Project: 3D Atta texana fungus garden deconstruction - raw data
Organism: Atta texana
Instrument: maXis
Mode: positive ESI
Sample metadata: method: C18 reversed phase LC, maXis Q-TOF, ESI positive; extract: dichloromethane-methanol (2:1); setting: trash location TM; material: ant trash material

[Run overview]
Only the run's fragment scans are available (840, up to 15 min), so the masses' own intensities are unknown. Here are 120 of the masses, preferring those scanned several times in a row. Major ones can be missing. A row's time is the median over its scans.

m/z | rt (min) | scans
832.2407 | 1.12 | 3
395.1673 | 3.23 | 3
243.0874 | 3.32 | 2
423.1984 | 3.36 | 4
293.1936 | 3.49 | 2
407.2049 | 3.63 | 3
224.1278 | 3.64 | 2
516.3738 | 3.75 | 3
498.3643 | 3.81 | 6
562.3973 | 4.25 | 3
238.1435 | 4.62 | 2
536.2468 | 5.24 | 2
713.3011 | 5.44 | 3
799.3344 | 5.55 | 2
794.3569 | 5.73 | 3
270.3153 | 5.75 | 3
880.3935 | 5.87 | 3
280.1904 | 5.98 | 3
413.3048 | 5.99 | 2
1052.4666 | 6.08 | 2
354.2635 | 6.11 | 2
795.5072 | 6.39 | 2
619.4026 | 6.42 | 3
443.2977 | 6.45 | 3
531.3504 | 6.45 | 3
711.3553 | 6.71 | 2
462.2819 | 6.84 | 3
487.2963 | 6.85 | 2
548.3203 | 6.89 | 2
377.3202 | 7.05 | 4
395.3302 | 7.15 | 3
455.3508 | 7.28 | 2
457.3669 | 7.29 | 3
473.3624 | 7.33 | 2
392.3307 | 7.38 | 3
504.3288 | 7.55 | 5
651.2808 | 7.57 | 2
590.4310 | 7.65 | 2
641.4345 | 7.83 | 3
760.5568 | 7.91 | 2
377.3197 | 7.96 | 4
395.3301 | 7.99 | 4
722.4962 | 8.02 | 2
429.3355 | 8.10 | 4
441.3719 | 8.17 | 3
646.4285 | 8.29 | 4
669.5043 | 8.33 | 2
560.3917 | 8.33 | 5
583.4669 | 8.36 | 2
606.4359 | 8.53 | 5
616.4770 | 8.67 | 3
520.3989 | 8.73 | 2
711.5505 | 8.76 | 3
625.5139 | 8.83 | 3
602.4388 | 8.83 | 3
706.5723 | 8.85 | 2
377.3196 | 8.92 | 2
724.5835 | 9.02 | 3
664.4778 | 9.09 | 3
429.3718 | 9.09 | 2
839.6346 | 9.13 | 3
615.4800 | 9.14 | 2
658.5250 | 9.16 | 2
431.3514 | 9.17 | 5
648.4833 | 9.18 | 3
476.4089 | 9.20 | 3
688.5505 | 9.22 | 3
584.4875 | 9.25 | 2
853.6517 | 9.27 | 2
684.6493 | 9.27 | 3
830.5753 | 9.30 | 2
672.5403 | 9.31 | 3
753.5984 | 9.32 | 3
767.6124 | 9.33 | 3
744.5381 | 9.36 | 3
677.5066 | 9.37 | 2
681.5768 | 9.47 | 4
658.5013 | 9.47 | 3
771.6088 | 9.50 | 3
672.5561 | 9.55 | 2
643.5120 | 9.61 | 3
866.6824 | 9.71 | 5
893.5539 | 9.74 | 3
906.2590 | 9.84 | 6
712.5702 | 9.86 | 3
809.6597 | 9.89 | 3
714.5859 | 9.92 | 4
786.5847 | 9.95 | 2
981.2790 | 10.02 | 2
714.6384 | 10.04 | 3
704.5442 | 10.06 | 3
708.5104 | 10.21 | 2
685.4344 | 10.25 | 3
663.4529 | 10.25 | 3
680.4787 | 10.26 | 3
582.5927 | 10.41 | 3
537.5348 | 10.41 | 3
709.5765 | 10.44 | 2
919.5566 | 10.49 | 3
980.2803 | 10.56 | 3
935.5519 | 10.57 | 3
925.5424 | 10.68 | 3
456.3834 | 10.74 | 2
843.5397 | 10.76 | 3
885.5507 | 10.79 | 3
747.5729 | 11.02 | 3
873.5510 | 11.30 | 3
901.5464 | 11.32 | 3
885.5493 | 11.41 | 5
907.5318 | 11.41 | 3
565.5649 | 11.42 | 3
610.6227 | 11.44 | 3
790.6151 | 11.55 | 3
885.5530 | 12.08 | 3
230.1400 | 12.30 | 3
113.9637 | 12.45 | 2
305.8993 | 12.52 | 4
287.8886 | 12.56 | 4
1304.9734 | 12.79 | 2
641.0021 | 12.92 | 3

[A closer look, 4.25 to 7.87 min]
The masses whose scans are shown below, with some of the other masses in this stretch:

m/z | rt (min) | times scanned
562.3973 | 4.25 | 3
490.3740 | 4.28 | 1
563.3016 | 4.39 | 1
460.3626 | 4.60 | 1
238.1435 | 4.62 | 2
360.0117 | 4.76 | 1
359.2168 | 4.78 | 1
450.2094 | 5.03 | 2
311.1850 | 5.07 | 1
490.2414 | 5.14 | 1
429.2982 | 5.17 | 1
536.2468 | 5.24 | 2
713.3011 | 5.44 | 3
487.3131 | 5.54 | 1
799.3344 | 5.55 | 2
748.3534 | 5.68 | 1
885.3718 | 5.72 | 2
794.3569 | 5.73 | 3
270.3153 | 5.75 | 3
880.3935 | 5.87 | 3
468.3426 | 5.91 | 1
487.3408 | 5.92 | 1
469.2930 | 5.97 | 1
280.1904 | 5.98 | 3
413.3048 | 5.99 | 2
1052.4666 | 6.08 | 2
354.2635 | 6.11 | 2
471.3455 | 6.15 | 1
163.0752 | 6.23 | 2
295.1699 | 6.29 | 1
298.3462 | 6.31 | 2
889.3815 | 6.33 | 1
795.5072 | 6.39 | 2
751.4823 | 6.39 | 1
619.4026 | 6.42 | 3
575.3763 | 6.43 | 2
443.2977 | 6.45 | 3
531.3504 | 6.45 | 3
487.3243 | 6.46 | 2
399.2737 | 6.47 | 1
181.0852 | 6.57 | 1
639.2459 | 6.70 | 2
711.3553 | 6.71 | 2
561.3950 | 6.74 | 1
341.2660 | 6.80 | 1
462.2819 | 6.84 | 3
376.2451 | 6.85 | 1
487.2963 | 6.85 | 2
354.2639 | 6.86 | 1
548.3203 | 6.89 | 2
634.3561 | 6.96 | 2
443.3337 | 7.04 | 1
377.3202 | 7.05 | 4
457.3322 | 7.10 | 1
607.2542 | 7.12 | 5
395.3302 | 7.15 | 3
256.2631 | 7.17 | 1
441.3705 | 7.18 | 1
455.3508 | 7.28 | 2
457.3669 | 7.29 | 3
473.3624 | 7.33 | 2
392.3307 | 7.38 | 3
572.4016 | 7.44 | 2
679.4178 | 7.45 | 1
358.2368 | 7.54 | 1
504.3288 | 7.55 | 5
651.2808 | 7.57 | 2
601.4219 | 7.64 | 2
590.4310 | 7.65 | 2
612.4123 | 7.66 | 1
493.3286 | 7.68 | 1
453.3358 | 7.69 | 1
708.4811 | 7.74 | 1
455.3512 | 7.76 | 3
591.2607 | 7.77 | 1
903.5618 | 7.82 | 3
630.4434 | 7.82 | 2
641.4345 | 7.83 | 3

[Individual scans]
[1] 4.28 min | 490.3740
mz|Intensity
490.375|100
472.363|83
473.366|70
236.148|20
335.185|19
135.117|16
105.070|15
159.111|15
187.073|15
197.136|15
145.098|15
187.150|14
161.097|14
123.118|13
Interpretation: Tentative composition C26H52NO7+. A better scan would help confirm this.

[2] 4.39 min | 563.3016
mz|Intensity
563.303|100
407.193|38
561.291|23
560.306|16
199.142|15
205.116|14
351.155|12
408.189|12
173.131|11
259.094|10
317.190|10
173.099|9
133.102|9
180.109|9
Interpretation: No formula scored well. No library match.

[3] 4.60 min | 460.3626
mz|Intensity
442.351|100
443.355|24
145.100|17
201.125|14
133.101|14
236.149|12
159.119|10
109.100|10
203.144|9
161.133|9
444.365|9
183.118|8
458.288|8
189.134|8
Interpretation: Tentative composition C25H50NO6+.
Assigned peaks: 133.101: C10H13+; 145.100: C11H13+; 161.133: C12H17+; 203.144: C14H19O+; 236.149: C10H22NO5+; 442.351: C25H48NO5+ (loss of H2O)

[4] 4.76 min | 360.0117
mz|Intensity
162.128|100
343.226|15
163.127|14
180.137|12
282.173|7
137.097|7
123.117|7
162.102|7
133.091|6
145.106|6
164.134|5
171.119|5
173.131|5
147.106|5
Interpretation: Small ions: 123.117 C9H15+. No formula scored well. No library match.

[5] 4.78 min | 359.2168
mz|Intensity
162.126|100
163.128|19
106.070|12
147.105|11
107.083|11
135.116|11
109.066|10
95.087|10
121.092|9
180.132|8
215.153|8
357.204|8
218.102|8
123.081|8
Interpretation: Tentative composition C17H31N2O6+. This ion alone may not settle the call.

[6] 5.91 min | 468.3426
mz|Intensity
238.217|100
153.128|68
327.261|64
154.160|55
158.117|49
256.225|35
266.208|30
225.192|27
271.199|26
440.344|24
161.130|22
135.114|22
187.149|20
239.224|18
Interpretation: C25H46N3O5+; most likely C25H45N3O5 as [M+H]+. No structure assigned.
Assigned peaks: 135.114: C5H15N2O2+; 153.128: C10H17O+; 154.160: C10H20N+; 158.117: C8H16NO2+; 187.149: C14H19+; 238.217: C15H28NO+; 266.208: C11H28N3O4+
Chance of each structure for C25H45N3O5 [M+H]+: Beauveriolide VIII, CCCCCCC(C)C1CC(=O)NC(C(C)C)C(=O)NC(C)C(=O)NC(C(C)CC)C(=O)O1 21%; Beauverolide P, CCCCCCC(C)C1CC(=O)NC(C(C)C)C(=O)NC(C)C(=O)NC(CC(C)C)C(=O)O1 15%; something else 64%

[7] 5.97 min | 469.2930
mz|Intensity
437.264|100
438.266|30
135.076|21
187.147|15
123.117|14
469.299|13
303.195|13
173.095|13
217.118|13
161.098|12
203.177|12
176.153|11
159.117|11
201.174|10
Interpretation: Small ions: 159.117 C12H15+, 123.117 C9H15+. No formula scored well. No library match.

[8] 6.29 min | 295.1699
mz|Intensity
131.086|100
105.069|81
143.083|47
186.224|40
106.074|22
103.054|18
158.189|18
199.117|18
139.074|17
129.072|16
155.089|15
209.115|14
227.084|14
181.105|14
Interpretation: Tentative composition C20H23O2+. Some main peaks are unassigned, so the spectrum may be mixed.

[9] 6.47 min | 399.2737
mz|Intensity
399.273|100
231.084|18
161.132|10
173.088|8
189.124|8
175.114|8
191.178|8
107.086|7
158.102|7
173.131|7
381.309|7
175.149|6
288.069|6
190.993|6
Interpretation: Tentative composition C22H39O6+. A better scan would help confirm this.

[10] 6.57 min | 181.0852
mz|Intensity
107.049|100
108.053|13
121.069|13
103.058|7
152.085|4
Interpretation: C10H13O3+; most likely C10H12O3 as [M+H]+. No structure assigned.
Assigned peaks: 107.049: C7H7O+ (loss of C3H6O2)
Chance of each structure for C10H12O3 [M+H]+: Methyl 3-(4-hydroxyphenyl)propionate, COC(=O)CCc1ccc(O)cc1 13%; something else 87%

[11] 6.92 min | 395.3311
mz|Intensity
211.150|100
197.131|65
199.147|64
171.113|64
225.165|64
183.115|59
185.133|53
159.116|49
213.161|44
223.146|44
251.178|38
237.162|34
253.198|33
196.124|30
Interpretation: Tentative composition C28H43O+. A better scan would help confirm this.

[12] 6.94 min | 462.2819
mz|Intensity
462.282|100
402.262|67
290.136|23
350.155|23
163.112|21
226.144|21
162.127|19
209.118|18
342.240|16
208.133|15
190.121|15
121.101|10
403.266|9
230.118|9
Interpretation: C24H41NNaO6+; most likely C24H41NO6 as [M+Na]+. No structure assigned.
Assigned peaks: 121.101: C9H13+; 162.127: C11H16N+; 163.112: C11H15O+; 190.121: C10H17NNaO+; 208.133: C12H18NO2+; 209.118: C12H17O3+; 226.144: C12H20NO3+; 230.118: C14H16NO2+; 290.136: C14H21NNaO4+ (loss of C10H20O2); 342.240: C20H33NNaO2+ (loss of C4H8O4); 350.155: C16H25NNaO6+ (loss of C8H16); 402.262: C22H37NNaO4+ (loss of C2H4O2); 462.282: C24H41NNaO6+ (precursor)

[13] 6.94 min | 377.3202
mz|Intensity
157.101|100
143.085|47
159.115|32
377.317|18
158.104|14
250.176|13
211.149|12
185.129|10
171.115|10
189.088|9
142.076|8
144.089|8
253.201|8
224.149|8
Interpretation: Tentative composition C28H41+.
Assigned peaks: 143.085: C11H11+; 157.101: C12H13+; 211.149: C16H19+ (loss of C12H22); 377.317: C28H41+ (precursor)

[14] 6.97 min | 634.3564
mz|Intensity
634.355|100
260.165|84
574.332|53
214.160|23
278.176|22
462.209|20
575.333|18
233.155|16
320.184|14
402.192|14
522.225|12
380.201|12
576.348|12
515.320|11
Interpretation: Tentative composition C32H53NNaO10+.
Assigned peaks: 214.160: C15H20N+; 260.165: C16H22NO2+; 278.176: C16H24NO3+; 462.209: C22H33NNaO8+ (loss of C10H20O2); 574.332: C30H49NNaO8+ (loss of C2H4O2); 576.348: C30H51NNaO8+ (loss of C2H2O2); 634.355: C32H53NNaO10+ (precursor)

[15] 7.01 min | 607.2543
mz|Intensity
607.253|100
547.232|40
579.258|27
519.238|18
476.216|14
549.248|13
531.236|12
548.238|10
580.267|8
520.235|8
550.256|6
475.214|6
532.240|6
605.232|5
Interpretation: Tentative composition C35H35N4O6+. A better scan would help confirm this.
Assigned peaks: 476.216: C27H30N3O5+ (loss of C8H5NO); 519.238: C32H31N4O3+ (loss of C3H4O3); 520.235: C33H32N2O4+•; 547.232: C33H31N4O4+ (loss of C2H4O2); 549.248: C33H33N4O4+ (loss of C2H2O2); 550.256: C33H34N4O4+•; 579.258: C34H35N4O5+ (loss of CO); 607.253: C35H35N4O6+ (precursor)

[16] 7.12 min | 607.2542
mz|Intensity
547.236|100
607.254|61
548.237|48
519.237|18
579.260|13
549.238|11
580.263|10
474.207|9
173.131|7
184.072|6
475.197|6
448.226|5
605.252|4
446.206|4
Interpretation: Tentative composition C35H35N4O6+. A better scan would help confirm this.
Assigned peaks: 173.131: C13H17+; 184.072: C7H10N3O3+; 446.206: C26H28N3O4+ (loss of C9H7NO2); 448.226: C31H30NO2+ (loss of C4H5N3O4); 474.207: C32H28NO3+ (loss of C3H7N3O3); 475.197: C26H27N4O5+ (loss of C9H8O); 519.237: C32H31N4O3+ (loss of C3H4O3); 547.236: C33H31N4O4+ (loss of C2H4O2); 579.260: C34H35N4O5+ (loss of CO)

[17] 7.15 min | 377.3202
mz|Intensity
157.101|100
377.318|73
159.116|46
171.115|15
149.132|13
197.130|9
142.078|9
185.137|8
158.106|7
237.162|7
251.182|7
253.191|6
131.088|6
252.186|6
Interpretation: The ion is C28H41+. A better scan would help confirm this.
Assigned peaks: 149.132: C11H17+; 157.101: C12H13+; 159.116: C12H15+; 377.318: C28H41+ (precursor)

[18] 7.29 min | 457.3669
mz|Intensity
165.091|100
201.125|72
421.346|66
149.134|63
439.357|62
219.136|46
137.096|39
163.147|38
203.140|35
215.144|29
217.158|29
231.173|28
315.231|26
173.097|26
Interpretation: The ion is C30H49O3+. A better scan would help confirm this.
Assigned peaks: 137.096: C9H13O+; 163.147: C12H19+; 165.091: C10H13O2+; 173.097: C12H13O+; 215.144: C15H19O+; 217.158: C15H21O+; 231.173: C16H23O+; 315.231: C21H31O2+ (loss of C9H18O); 421.346: C30H45O+ (loss of 2 H2O); 439.357: C30H47O2+ (loss of H2O)

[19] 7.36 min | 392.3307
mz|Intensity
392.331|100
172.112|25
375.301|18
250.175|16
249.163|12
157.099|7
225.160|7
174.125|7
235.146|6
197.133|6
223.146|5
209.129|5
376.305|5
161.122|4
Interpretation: Tentative composition C28H42N+. A better scan would help confirm this.

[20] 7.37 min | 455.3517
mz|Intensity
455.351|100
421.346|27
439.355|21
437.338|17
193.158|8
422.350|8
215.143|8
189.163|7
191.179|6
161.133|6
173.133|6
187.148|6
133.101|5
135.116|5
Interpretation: C30H47O3+; most likely C30H46O3 as [M+H]+. No structure assigned.

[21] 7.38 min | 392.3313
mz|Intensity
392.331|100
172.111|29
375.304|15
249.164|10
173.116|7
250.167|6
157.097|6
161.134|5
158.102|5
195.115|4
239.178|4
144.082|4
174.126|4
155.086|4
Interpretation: Tentative composition C28H42N+. A better scan would help confirm this.

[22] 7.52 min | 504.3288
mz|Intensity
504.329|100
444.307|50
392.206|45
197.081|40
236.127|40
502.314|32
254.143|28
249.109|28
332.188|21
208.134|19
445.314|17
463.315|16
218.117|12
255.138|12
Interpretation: Tentative composition C27H47NNaO6+.
Assigned peaks: 197.081: C10H13O4+; 208.134: C12H18NO2+; 218.117: C13H16NO2+; 236.127: C13H18NO3+; 249.109: C12H18NaO4+; 255.138: C17H19O2+; 392.206: C19H31NNaO6+ (loss of C8H16); 444.307: C25H43NNaO4+ (loss of C2H4O2); 445.314: C25H44NNaO4+•; 504.329: C27H47NNaO6+ (precursor)

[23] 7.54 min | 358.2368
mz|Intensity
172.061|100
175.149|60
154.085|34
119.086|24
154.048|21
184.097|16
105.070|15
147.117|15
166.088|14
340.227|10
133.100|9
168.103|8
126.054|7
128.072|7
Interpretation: Losses from the precursor: H2O to 340.227. Small ions: 147.117 C11H15+, 133.100 C10H13+, 119.086 C9H11+, 105.070 C8H9+. No formula scored well. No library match.

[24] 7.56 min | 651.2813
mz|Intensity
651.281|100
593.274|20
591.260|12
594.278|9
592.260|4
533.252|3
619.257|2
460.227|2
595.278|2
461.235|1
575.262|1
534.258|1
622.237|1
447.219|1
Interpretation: Tentative composition C37H39N4O7+. A better scan would help confirm this.
Assigned peaks: 460.227: C32H30NO2+ (loss of C5H9N3O5); 591.260: C35H35N4O5+ (loss of C2H4O2); 593.274: C35H37N4O5+ (loss of C2H2O2); 619.257: C36H35N4O6+ (loss of CH4O); 651.281: C37H39N4O7+ (precursor)

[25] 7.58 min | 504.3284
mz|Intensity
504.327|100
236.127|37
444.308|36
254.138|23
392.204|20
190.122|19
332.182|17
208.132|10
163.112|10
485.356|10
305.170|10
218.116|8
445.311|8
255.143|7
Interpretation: Tentative composition C27H47NNaO6+.
Assigned peaks: 163.112: C11H15O+; 190.122: C12H16NO+; 208.132: C10H19NNaO2+; 218.116: C11H17NNaO2+; 236.127: C13H18NO3+; 254.138: C13H20NO4+; 332.182: C17H27NNaO4+ (loss of C10H20O2); 392.204: C19H31NNaO6+ (loss of C8H16); 444.308: C25H43NNaO4+ (loss of C2H4O2); 504.327: C27H47NNaO6+ (precursor)

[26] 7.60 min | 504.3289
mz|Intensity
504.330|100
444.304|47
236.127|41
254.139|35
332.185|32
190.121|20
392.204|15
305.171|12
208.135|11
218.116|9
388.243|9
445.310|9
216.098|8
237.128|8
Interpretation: Tentative composition C27H47NNaO6+.
Assigned peaks: 218.116: C13H16NO2+; 236.127: C13H18NO3+; 254.139: C13H20NO4+; 305.171: C16H26NaO4+ (loss of C11H21NO2); 332.185: C17H27NNaO4+ (loss of C10H20O2); 392.204: C19H31NNaO6+ (loss of C8H16); 504.330: C27H47NNaO6+ (precursor)

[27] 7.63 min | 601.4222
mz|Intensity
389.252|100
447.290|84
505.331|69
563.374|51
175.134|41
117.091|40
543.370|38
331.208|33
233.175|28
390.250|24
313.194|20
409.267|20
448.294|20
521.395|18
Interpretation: Tentative composition C40H57O4+. A better scan would help confirm this.

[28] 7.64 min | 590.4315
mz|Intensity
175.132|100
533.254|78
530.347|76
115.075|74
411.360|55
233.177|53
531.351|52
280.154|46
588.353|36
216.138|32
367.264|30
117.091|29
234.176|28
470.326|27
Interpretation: Small ions: 117.091 C6H13O2+. No formula scored well. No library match.

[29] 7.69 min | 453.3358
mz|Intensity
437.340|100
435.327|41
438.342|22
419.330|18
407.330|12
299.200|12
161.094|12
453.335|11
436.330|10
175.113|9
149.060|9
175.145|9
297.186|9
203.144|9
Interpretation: The ion is C30H45O3+.

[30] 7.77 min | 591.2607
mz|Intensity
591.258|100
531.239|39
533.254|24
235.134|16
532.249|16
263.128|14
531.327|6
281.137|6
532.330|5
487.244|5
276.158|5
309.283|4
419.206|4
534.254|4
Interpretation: Tentative composition C35H35N4O5+. A better scan would help confirm this.
Assigned peaks: 235.134: C14H19O3+; 281.137: C15H21O5+; 419.206: C24H27N4O3+ (loss of C11H8O2); 531.239: C33H31N4O3+ (loss of C2H4O2); 533.254: C33H33N4O3+ (loss of C2H2O2); 591.258: C35H35N4O5+ (precursor)

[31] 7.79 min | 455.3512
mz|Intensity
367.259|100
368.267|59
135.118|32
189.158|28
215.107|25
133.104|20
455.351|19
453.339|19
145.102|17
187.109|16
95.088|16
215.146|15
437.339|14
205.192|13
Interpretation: The ion is C30H47O3+. Some main peaks are unassigned, so the spectrum may be mixed.

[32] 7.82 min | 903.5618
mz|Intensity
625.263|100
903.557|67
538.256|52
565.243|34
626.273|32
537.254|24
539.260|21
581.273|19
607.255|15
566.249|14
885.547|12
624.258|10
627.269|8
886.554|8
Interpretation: Tentative composition C55H75N4O7+. A better scan would help confirm this.
Assigned peaks: 565.243: C33H33N4O5+; 581.273: C34H37N4O5+; 607.255: C35H35N4O6+; 624.258: C35H36N4O7+•; 625.263: C35H37N4O7+; 626.273: C35H38N4O7+•; 903.557: C55H75N4O7+ (precursor)
Chance of each structure for C55H74N4O7 [M+H]+: C=Cc1c(C)c2cc3nc(c4c5nc(cc6[nH]c(cc1[nH]2)c(C)c6CC)C(C)=C5C(=O)OC4(O)C(=O)OC)C(CCC(=O)OCC=C(C)CCCC(C)CCCC(C)CCCC(C)C)C3C 10%; C=Cc1c(C)c2cc3nc(c4c5nc(cc6[nH]c(cc1[nH]2)c(C)c6CC)C(C)=C5C1(O)OOC41C(=O)OC)C(CCC(=O)OCC=C(C)CCCC(C)CCCC(C)CCCC(C)C)C3C 5%; something else 85%

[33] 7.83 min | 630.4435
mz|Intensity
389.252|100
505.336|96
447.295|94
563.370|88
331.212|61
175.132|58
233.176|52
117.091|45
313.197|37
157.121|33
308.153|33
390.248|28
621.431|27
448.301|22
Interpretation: Small ions: 117.091 C6H13O2+. No formula scored well. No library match.

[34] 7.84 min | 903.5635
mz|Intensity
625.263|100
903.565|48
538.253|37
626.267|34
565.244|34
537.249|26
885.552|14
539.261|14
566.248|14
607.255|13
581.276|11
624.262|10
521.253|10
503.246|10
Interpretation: Tentative composition C55H75N4O7+. A better scan would help confirm this.
Assigned peaks: 537.249: C32H33N4O4+; 538.253: C29H36N3O7+; 539.261: C29H37N3O7+•; 565.244: C33H33N4O5+; 581.276: C34H37N4O5+; 607.255: C35H35N4O6+; 625.263: C35H37N4O7+; 885.552: C55H73N4O6+ (loss of H2O); 903.565: C55H75N4O7+ (precursor)
Chance of each structure for C55H74N4O7 [M+H]+: C=Cc1c(C)c2cc3nc(c4c5nc(cc6[nH]c(cc1[nH]2)c(C)c6CC)C(C)=C5C(=O)OC4(O)C(=O)OC)C(CCC(=O)OCC=C(C)CCCC(C)CCCC(C)CCCC(C)C)C3C 10%; C=Cc1c(C)c2cc3nc(c4c5nc(cc6[nH]c(cc1[nH]2)c(C)c6CC)C(C)=C5C1(O)OOC41C(=O)OC)C(CCC(=O)OCC=C(C)CCCC(C)CCCC(C)CCCC(C)C)C3C 5%; something else 85%

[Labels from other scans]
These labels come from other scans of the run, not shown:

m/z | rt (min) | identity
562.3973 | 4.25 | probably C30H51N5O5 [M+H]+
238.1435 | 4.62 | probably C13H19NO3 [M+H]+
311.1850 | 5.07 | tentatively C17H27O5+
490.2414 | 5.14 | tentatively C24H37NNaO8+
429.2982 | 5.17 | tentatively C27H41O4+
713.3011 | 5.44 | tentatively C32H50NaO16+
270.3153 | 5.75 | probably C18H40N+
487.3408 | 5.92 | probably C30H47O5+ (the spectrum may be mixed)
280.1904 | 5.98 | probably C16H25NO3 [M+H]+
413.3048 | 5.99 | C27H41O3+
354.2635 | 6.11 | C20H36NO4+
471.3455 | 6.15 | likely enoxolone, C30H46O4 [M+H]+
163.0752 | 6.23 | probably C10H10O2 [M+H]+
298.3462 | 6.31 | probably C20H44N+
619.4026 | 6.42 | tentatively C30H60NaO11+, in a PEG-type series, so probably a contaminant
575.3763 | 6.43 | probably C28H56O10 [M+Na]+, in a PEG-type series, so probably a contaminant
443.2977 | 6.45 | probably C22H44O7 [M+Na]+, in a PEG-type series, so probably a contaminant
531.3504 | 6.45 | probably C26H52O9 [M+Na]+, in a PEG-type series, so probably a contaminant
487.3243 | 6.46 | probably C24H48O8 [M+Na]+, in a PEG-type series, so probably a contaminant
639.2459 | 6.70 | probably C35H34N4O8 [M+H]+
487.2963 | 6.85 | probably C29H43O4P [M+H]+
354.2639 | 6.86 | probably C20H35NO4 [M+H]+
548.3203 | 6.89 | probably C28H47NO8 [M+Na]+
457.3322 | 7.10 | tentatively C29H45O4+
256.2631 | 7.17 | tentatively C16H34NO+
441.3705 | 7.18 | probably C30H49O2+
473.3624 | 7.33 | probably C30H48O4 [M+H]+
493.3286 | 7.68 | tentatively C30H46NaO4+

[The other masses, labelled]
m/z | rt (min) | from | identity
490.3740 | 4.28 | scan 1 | tentatively C26H52NO7+
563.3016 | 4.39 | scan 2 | not assigned
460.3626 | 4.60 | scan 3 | tentatively C25H50NO6+
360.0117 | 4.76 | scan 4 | not assigned
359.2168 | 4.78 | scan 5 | tentatively C17H31N2O6+
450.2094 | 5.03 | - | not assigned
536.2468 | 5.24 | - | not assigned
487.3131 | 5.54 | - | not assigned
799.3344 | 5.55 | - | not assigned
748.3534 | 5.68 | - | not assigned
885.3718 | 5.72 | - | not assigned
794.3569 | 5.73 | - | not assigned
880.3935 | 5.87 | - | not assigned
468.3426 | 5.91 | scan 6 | probably C25H45N3O5 [M+H]+
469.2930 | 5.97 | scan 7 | not assigned
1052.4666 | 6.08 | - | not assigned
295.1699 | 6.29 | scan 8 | tentatively C20H23O2+ (the spectrum may be mixed)
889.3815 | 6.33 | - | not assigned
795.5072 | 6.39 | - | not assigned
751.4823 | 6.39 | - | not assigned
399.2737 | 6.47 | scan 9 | tentatively C22H39O6+
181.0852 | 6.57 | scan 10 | probably C10H12O3 [M+H]+
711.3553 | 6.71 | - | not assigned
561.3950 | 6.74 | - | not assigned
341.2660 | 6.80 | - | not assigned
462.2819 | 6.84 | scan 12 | probably C24H41NO6 [M+Na]+
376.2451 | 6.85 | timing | probably [M+Na]+ of the molecule that gives 354.2639 (C20H35NO4)
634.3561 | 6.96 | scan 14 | tentatively C32H53NNaO10+
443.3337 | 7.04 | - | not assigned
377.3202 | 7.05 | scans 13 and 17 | tentatively C28H41+
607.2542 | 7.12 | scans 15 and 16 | tentatively C35H35N4O6+
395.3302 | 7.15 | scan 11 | tentatively C28H43O+
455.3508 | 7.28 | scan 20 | probably C30H46O3 [M+H]+
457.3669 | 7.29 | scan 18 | probably C30H49O3+
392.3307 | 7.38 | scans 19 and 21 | tentatively C28H42N+
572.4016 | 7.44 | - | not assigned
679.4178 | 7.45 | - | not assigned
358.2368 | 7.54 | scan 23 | not assigned
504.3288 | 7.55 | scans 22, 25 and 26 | tentatively C27H47NNaO6+
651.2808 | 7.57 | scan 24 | tentatively C37H39N4O7+
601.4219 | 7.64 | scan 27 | tentatively C40H57O4+
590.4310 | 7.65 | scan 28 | not assigned
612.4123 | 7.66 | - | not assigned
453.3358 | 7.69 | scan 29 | probably C30H45O3+
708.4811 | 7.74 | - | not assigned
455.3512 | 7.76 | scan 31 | probably C30H47O3+ (the spectrum may be mixed)
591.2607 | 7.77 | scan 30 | tentatively C35H35N4O5+
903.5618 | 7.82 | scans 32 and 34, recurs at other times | tentatively C55H75N4O7+ (perhaps background, or a peak's tail)
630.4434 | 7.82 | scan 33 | not assigned
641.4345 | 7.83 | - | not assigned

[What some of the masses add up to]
- At 6.86 min, 2 masses probably come from one molecule, C20H35NO4: 354.2639 [M+H]+ and 376.2451 [M+Na]+.